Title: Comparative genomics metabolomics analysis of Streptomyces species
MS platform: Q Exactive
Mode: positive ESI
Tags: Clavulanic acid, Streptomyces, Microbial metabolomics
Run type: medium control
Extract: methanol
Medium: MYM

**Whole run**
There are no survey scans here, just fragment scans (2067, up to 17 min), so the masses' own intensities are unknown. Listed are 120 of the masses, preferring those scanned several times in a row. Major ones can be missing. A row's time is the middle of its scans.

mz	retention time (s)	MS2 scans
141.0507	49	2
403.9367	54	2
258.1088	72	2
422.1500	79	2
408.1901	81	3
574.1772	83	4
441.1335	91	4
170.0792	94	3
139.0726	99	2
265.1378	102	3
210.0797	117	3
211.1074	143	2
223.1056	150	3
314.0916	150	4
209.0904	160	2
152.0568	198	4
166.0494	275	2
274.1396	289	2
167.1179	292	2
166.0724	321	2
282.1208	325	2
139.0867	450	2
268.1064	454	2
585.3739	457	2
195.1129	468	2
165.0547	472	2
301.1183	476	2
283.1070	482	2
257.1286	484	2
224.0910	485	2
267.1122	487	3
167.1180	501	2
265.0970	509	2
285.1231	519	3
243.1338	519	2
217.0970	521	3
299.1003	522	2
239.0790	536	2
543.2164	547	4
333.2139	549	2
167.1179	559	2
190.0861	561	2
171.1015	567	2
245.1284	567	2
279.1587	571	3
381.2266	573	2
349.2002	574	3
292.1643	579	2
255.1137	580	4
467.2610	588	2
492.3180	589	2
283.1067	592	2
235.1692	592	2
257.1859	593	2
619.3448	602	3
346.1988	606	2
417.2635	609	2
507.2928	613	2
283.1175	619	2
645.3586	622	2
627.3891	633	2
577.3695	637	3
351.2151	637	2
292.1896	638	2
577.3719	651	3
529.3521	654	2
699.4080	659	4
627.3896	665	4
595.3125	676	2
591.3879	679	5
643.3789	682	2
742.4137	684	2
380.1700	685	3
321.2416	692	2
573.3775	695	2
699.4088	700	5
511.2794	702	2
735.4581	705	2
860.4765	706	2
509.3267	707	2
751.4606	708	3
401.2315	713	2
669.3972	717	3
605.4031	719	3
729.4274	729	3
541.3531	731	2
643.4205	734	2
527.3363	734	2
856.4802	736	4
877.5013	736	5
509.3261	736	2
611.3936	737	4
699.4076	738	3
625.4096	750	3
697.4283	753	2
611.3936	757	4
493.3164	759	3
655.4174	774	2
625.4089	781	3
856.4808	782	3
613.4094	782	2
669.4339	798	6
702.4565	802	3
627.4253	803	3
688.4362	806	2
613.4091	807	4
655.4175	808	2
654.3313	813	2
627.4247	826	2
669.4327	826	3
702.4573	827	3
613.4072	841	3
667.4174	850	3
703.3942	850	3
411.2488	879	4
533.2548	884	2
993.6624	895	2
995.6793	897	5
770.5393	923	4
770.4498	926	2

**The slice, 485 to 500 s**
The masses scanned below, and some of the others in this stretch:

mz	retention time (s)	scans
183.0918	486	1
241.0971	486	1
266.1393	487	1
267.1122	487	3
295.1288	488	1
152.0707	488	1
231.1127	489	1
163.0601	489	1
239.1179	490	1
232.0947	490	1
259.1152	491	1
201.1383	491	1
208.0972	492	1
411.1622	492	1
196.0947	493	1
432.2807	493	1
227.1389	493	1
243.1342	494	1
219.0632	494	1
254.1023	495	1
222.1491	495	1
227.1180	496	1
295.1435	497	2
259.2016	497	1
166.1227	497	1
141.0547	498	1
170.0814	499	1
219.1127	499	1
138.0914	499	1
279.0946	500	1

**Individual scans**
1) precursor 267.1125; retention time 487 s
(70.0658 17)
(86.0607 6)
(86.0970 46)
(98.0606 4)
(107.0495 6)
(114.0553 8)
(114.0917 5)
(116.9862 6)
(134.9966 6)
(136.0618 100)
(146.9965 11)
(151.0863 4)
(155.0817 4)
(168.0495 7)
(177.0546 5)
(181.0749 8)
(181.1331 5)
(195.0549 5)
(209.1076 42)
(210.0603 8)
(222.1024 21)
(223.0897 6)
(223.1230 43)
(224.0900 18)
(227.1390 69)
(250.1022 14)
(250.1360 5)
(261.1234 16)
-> Ion formula probably C16H15N2O2+. This scan alone may not settle the call.

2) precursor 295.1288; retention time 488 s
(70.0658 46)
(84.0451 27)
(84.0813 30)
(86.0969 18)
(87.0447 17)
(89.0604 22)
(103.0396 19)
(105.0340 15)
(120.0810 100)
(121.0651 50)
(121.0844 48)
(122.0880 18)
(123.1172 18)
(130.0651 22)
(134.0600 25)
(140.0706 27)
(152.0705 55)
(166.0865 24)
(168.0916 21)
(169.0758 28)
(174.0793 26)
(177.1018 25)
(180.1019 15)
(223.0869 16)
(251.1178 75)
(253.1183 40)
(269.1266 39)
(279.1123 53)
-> C14H19N2O5+; most likely C14H18N2O5 as [M+H]+. No structure assigned. (p = 0.76). Class: Carboxylic acids and derivatives.
Ranked candidates for C14H18N2O5 [M+H]+:
Glutamylphenylalanine, NC(CCC(=O)NC(Cc1ccccc1)C(=O)O)C(=O)O: 0.10
CC(=O)NC(CO)C(=O)NC(Cc1ccccc1)C(=O)O: 0.07
not listed: 0.83
Peak formulas, by exact mass:
269.1266 = C13H19NO5+•
253.1183 = C12H17N2O4+
223.0869 = C14H11N2O+
180.1019 = C10H14NO2+
177.1018 = C10H13N2O+
174.0793 = C10H10N2O+•
169.0758 = C11H9N2+
166.0865 = C9H12NO2+
152.0705 = C8H10NO2+
140.0706 = C7H10NO2+
134.0600 = C8H8NO+
130.0651 = C9H8N+
123.1172 = C9H15+
121.0651 = C8H9O+
120.0810 = C8H10N+
105.0340 = C7H5O+
103.0396 = C4H7O3+
89.0604 = C4H9O2+
87.0447 = C4H7O2+
86.0969 = C5H12N+
84.0813 = C5H10N+
84.0451 = C4H6NO+
70.0658 = C4H8N+

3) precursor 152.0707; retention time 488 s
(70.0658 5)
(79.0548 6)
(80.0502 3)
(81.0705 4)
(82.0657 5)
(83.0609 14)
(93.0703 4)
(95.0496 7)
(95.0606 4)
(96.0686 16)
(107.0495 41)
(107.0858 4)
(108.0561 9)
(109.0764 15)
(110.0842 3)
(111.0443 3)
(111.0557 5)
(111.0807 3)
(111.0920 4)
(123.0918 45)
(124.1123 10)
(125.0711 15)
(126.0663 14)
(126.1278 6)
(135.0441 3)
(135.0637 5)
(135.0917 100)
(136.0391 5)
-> The ion is C8H10NO2+. Much of the strong signal is not assigned to this ion.

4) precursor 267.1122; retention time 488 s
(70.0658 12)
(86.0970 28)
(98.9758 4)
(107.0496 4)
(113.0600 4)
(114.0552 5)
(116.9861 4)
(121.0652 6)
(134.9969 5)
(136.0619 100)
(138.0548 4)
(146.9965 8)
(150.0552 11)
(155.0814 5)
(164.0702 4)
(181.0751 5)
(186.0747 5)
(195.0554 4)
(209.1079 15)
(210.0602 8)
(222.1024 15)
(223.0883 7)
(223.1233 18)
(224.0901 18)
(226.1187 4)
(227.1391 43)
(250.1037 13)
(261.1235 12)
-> Ion formula probably C16H15N2O2+. This scan alone may not settle the call.

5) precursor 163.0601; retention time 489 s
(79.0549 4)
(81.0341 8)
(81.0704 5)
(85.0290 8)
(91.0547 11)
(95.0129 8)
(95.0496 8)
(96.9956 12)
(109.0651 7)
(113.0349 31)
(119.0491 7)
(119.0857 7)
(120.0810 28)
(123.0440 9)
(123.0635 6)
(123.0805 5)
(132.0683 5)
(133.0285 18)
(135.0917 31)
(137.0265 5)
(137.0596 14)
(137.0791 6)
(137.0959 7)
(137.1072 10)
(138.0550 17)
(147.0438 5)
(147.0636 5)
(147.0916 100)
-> By mass alone: 109.0651 C7H9O+, 95.0496 C6H7O+, 85.0290 C4H5O2+. No formula scored well. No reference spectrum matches.

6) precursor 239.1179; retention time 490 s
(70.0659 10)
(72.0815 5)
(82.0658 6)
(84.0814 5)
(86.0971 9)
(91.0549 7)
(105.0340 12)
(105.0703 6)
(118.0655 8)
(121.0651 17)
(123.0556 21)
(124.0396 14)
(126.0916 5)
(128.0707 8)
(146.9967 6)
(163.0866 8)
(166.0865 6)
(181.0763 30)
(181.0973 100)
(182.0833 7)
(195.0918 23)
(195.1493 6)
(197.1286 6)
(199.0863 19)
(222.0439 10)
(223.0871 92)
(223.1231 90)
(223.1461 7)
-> Likely calcium adduct ion: CaC9H19N4O+. (p = 0.61)

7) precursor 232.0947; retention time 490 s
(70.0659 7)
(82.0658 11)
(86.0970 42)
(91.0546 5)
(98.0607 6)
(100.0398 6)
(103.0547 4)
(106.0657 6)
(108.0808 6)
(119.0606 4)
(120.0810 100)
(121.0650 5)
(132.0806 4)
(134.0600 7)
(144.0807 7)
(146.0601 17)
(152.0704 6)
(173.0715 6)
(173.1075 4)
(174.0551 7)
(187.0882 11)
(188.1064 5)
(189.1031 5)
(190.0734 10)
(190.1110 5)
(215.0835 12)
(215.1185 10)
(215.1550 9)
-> Ion formula probably C11H15NNaO3+. This ion alone may not settle the call. (p = 0.74).
Peak formulas, by exact mass:
152.0704 = C8H10NO2+
146.0601 = C9H8NO+
144.0807 = C10H10N+
134.0600 = C8H8NO+
132.0806 = C9H10N+
121.0650 = C8H9O+
120.0810 = C8H10N+
108.0808 = C7H10N+
106.0657 = C7H8N+
103.0547 = C8H7+
100.0398 = C4H6NO2+
98.0607 = C5H8NO+
91.0546 = C7H7+
86.0970 = C5H12N+
82.0658 = C5H8N+
70.0659 = C4H8N+

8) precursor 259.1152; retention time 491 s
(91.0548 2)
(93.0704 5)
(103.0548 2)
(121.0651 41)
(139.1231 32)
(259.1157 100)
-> By mass alone: 139.1231 C8H15N2+, 121.0651 C8H9O+, 103.0548 C8H7+, 93.0704 C7H9+. Candidate ion formulas, none certain: C8H15N6O4+ 0.11. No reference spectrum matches.

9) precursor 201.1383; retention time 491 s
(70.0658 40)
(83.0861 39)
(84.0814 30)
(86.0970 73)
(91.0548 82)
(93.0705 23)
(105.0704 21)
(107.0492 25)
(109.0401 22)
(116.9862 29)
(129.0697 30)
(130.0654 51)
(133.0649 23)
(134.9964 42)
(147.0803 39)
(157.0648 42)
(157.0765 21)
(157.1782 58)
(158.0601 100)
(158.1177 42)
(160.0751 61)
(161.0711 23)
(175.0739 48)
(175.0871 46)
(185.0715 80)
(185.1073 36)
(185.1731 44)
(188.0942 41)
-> By mass alone: 157.0765 C10H9N2+, 130.0654 C9H8N+, 129.0697 C10H9+, 105.0704 C8H9+, 93.0705 C7H9+, 91.0548 C7H7+, 86.0970 C5H12N+, 84.0814 C5H10N+, 83.0861 C6H11+, 70.0658 C4H8N+. No formula scored well. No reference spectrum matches.

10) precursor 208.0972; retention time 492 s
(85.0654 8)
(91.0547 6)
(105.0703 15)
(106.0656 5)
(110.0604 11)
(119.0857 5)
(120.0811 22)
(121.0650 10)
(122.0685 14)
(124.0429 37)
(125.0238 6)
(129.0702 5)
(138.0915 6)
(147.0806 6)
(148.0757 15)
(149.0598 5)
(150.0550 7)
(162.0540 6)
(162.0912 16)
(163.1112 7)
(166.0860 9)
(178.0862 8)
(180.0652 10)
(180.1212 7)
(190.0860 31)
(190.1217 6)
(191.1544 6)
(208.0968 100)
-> Ion formula probably C11H14NO3+. (p = 0.79).
Ranked candidates for C11H13NO3 [M+H]+:
N-(2-hydroxyphenyl)-4-oxopentanamide, CC(=O)CCC(=O)Nc1ccccc1O: 0.07
N-acetylphenylalanine, CC(=O)NC(Cc1ccccc1)C(=O)O: 0.03
not listed: 0.90
Peak formulas, by exact mass:
208.0968 = C11H14NO3+ (precursor)
190.0860 = C11H12NO2+
180.0652 = C9H10NO3+
178.0862 = C10H12NO2+
166.0860 = C9H12NO2+
162.0912 = C10H12NO+
150.0550 = C8H8NO2+
149.0598 = C9H9O2+
148.0757 = C9H10NO+
147.0806 = C10H11O+
138.0915 = C8H12NO+
129.0702 = C10H9+
125.0238 = C6H5O3+
121.0650 = C8H9O+
120.0811 = C8H10N+
119.0857 = C9H11+
110.0604 = C6H8NO+
106.0656 = C7H8N+
105.0703 = C8H9+
91.0547 = C7H7+
85.0654 = C5H9O+

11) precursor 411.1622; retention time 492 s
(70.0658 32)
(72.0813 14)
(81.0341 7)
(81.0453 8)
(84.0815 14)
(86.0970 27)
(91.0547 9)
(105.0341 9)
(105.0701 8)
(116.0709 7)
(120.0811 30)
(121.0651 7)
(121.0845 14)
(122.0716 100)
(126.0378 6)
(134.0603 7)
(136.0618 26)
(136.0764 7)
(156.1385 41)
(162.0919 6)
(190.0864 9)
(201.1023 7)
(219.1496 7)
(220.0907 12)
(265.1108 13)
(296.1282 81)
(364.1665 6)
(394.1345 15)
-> By mass alone: 156.1385 C9H18NO+, 136.0764 C8H10NO+, 136.0618 C5H6N5+, 122.0716 C6H8N3+, 121.0651 C8H9O+, 120.0811 C8H10N+, 116.0709 C5H10NO2+, 105.0701 C8H9+, 91.0547 C7H7+, 86.0970 C5H12N+, 81.0453 C4H5N2+, 81.0341 C5H5O+, 72.0813 C4H10N+. No formula scored well. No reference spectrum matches.

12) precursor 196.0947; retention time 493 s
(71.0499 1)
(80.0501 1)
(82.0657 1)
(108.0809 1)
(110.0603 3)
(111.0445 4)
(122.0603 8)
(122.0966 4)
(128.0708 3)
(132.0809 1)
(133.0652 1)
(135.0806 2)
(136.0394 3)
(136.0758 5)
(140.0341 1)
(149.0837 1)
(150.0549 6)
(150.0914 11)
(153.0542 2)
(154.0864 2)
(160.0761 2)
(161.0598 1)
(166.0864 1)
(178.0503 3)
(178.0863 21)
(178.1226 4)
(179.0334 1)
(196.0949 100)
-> Ion formula probably C8H15NNaO3+. This ion alone may not settle the call.

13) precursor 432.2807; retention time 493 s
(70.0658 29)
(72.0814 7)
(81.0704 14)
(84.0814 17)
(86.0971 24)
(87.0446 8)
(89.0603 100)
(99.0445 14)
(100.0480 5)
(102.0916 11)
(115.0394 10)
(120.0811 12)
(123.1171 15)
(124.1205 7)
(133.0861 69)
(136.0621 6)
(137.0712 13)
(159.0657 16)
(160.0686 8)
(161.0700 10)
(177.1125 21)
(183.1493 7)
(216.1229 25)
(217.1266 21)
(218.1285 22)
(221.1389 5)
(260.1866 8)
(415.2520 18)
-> Ion formula probably C18H42NO10+. (p = 0.54).
Peak formulas, by exact mass:
221.1389 = C10H21O5+
216.1229 = C10H18NO4+
177.1125 = C8H17O4+
159.0657 = C7H11O4+
133.0861 = C6H13O3+
123.1171 = C9H15+
120.0811 = C8H10N+
115.0394 = C5H7O3+
102.0916 = C5H12NO+
99.0445 = C5H7O2+
89.0603 = C4H9O2+
87.0446 = C4H7O2+
86.0971 = C5H12N+
84.0814 = C5H10N+
81.0704 = C6H9+
72.0814 = C4H10N+
70.0658 = C4H8N+

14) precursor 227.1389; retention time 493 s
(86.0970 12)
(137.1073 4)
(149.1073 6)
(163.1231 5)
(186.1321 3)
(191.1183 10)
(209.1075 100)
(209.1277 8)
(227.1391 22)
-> Ion formula probably C11H19N2O3+. Much of the strong signal is not assigned to this ion.

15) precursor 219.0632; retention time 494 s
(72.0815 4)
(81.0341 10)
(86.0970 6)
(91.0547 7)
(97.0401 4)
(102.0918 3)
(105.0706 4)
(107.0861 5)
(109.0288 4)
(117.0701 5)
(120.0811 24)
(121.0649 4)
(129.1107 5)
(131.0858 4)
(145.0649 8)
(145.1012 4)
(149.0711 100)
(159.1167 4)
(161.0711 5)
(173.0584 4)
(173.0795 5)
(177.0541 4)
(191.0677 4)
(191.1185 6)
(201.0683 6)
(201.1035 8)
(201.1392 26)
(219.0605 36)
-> By mass alone: 117.0701 C9H9+, 91.0547 C7H7+, 86.0970 C5H12N+, 81.0341 C5H5O+. No formula scored well. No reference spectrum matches.

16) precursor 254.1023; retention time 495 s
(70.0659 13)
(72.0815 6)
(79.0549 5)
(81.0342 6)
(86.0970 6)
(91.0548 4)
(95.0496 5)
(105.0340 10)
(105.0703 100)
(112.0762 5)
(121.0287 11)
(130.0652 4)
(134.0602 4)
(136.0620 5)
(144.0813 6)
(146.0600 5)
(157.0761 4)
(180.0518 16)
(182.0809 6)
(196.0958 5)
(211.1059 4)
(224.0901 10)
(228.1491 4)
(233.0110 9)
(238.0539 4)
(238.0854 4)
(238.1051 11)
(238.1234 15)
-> Ion formula probably C12H16NO5+. (p = 0.77).
Peak formulas, by exact mass:
182.0809 = C9H12NO3+
146.0600 = C9H8NO+
144.0813 = C10H10N+
130.0652 = C9H8N+
121.0287 = C7H5O2+
112.0762 = C6H10NO+
105.0703 = C8H9+
105.0340 = C7H5O+
95.0496 = C6H7O+
86.0970 = C5H12N+
81.0342 = C5H5O+
79.0549 = C6H7+
72.0815 = C4H10N+
70.0659 = C4H8N+

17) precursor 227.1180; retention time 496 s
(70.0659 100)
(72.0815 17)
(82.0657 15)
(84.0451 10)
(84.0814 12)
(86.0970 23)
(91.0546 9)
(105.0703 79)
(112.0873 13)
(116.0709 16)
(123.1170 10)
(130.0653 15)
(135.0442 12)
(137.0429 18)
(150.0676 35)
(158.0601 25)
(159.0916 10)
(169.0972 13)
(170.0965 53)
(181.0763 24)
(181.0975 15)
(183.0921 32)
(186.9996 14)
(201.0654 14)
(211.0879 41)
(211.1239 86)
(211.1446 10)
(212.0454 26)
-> Ion formula probably C14H15N2O+. (p = 0.86).
Peak formulas, by exact mass:
211.0879 = C13H11N2O+
183.0921 = C12H11N2+
181.0763 = C12H9N2+
170.0965 = C12H12N+
159.0916 = C10H11N2+
158.0601 = C10H8NO+
130.0653 = C9H8N+
105.0703 = C8H9+
91.0546 = C7H7+
84.0814 = C5H10N+
84.0451 = C4H6NO+
82.0657 = C5H8N+
72.0815 = C4H10N+
70.0659 = C4H8N+

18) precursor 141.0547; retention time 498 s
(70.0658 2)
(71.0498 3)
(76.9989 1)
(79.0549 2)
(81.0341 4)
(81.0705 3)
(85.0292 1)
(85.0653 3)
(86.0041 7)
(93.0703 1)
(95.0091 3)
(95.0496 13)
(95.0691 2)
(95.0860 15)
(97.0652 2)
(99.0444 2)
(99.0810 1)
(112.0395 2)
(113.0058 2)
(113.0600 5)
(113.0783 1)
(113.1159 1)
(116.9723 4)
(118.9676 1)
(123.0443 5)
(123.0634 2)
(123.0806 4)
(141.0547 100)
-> Mass differences fit H2O to 123.0443, CO to 113.0600, CH2O2 to 95.0496, C2H4O2 to 81.0341. By mass alone: 123.0443 C7H7O2+, 113.0600 C6H9O2+, 112.0395 C5H6NO2+, 99.0444 C5H7O2+, 97.0652 C6H9O+, 95.0496 C6H7O+, 93.0703 C7H9+, 85.0653 C5H9O+, 81.0705 C6H9+, 81.0341 C5H5O+, 79.0549 C6H7+, 71.0498 C4H7O+. No formula scored well. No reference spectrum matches.

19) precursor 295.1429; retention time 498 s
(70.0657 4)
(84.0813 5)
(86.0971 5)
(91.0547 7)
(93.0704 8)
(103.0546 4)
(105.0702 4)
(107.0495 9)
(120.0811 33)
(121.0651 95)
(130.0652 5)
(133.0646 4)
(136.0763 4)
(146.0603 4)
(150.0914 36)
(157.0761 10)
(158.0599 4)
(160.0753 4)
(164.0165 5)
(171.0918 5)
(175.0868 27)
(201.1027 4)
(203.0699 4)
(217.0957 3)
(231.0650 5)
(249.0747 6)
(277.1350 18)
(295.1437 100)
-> C18H19N2O2+; most likely C18H18N2O2 as [M+H]+. No structure assigned. (p = 0.89).
Ranked candidates for C18H18N2O2 [M+H]+:
O=C(CNCCc1ccc(O)cc1)c1c[nH]c2ccccc12 (in silico): 0.22
not listed: 0.78
Peak formulas, by exact mass:
295.1437 = C18H19N2O2+ (precursor)
277.1350 = C18H17N2O+
175.0868 = C10H11N2O+
171.0918 = C11H11N2+
160.0753 = C10H10NO+
157.0761 = C10H9N2+
150.0914 = C9H12NO+
146.0603 = C9H8NO+
136.0763 = C8H10NO+
130.0652 = C9H8N+
121.0651 = C8H9O+
120.0811 = C8H10N+
107.0495 = C7H7O+
105.0702 = C8H9+
103.0546 = C8H7+
93.0704 = C7H9+
91.0547 = C7H7+
86.0971 = C5H12N+
84.0813 = C5H10N+
70.0657 = C4H8N+

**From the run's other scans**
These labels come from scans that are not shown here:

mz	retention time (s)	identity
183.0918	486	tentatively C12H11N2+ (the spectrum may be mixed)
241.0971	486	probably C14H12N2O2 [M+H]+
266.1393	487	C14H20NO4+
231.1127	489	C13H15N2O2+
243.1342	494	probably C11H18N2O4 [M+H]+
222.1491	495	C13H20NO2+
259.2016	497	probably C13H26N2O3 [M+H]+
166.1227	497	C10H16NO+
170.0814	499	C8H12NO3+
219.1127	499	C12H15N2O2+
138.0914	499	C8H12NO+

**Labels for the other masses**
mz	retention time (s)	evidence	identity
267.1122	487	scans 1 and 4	tentatively C16H15N2O2+
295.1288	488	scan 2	probably C14H18N2O5 [M+H]+
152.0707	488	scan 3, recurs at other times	probably C8H10NO2+ (the spectrum may be mixed) (perhaps background, or a peak's tail)
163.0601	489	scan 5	unlabelled
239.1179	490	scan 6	probably a calcium adduct ion
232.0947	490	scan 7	tentatively C11H15NNaO3+
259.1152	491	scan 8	unlabelled
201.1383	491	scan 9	unlabelled
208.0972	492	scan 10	tentatively C11H14NO3+
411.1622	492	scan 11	unlabelled
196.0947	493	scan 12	tentatively C8H15NNaO3+
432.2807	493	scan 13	tentatively C18H42NO10+
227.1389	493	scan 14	tentatively C11H19N2O3+ (the spectrum may be mixed)
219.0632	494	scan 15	unlabelled
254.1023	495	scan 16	tentatively C12H16NO5+
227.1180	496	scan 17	tentatively C14H15N2O+
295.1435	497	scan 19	probably C18H18N2O2 [M+H]+
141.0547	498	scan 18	unlabelled
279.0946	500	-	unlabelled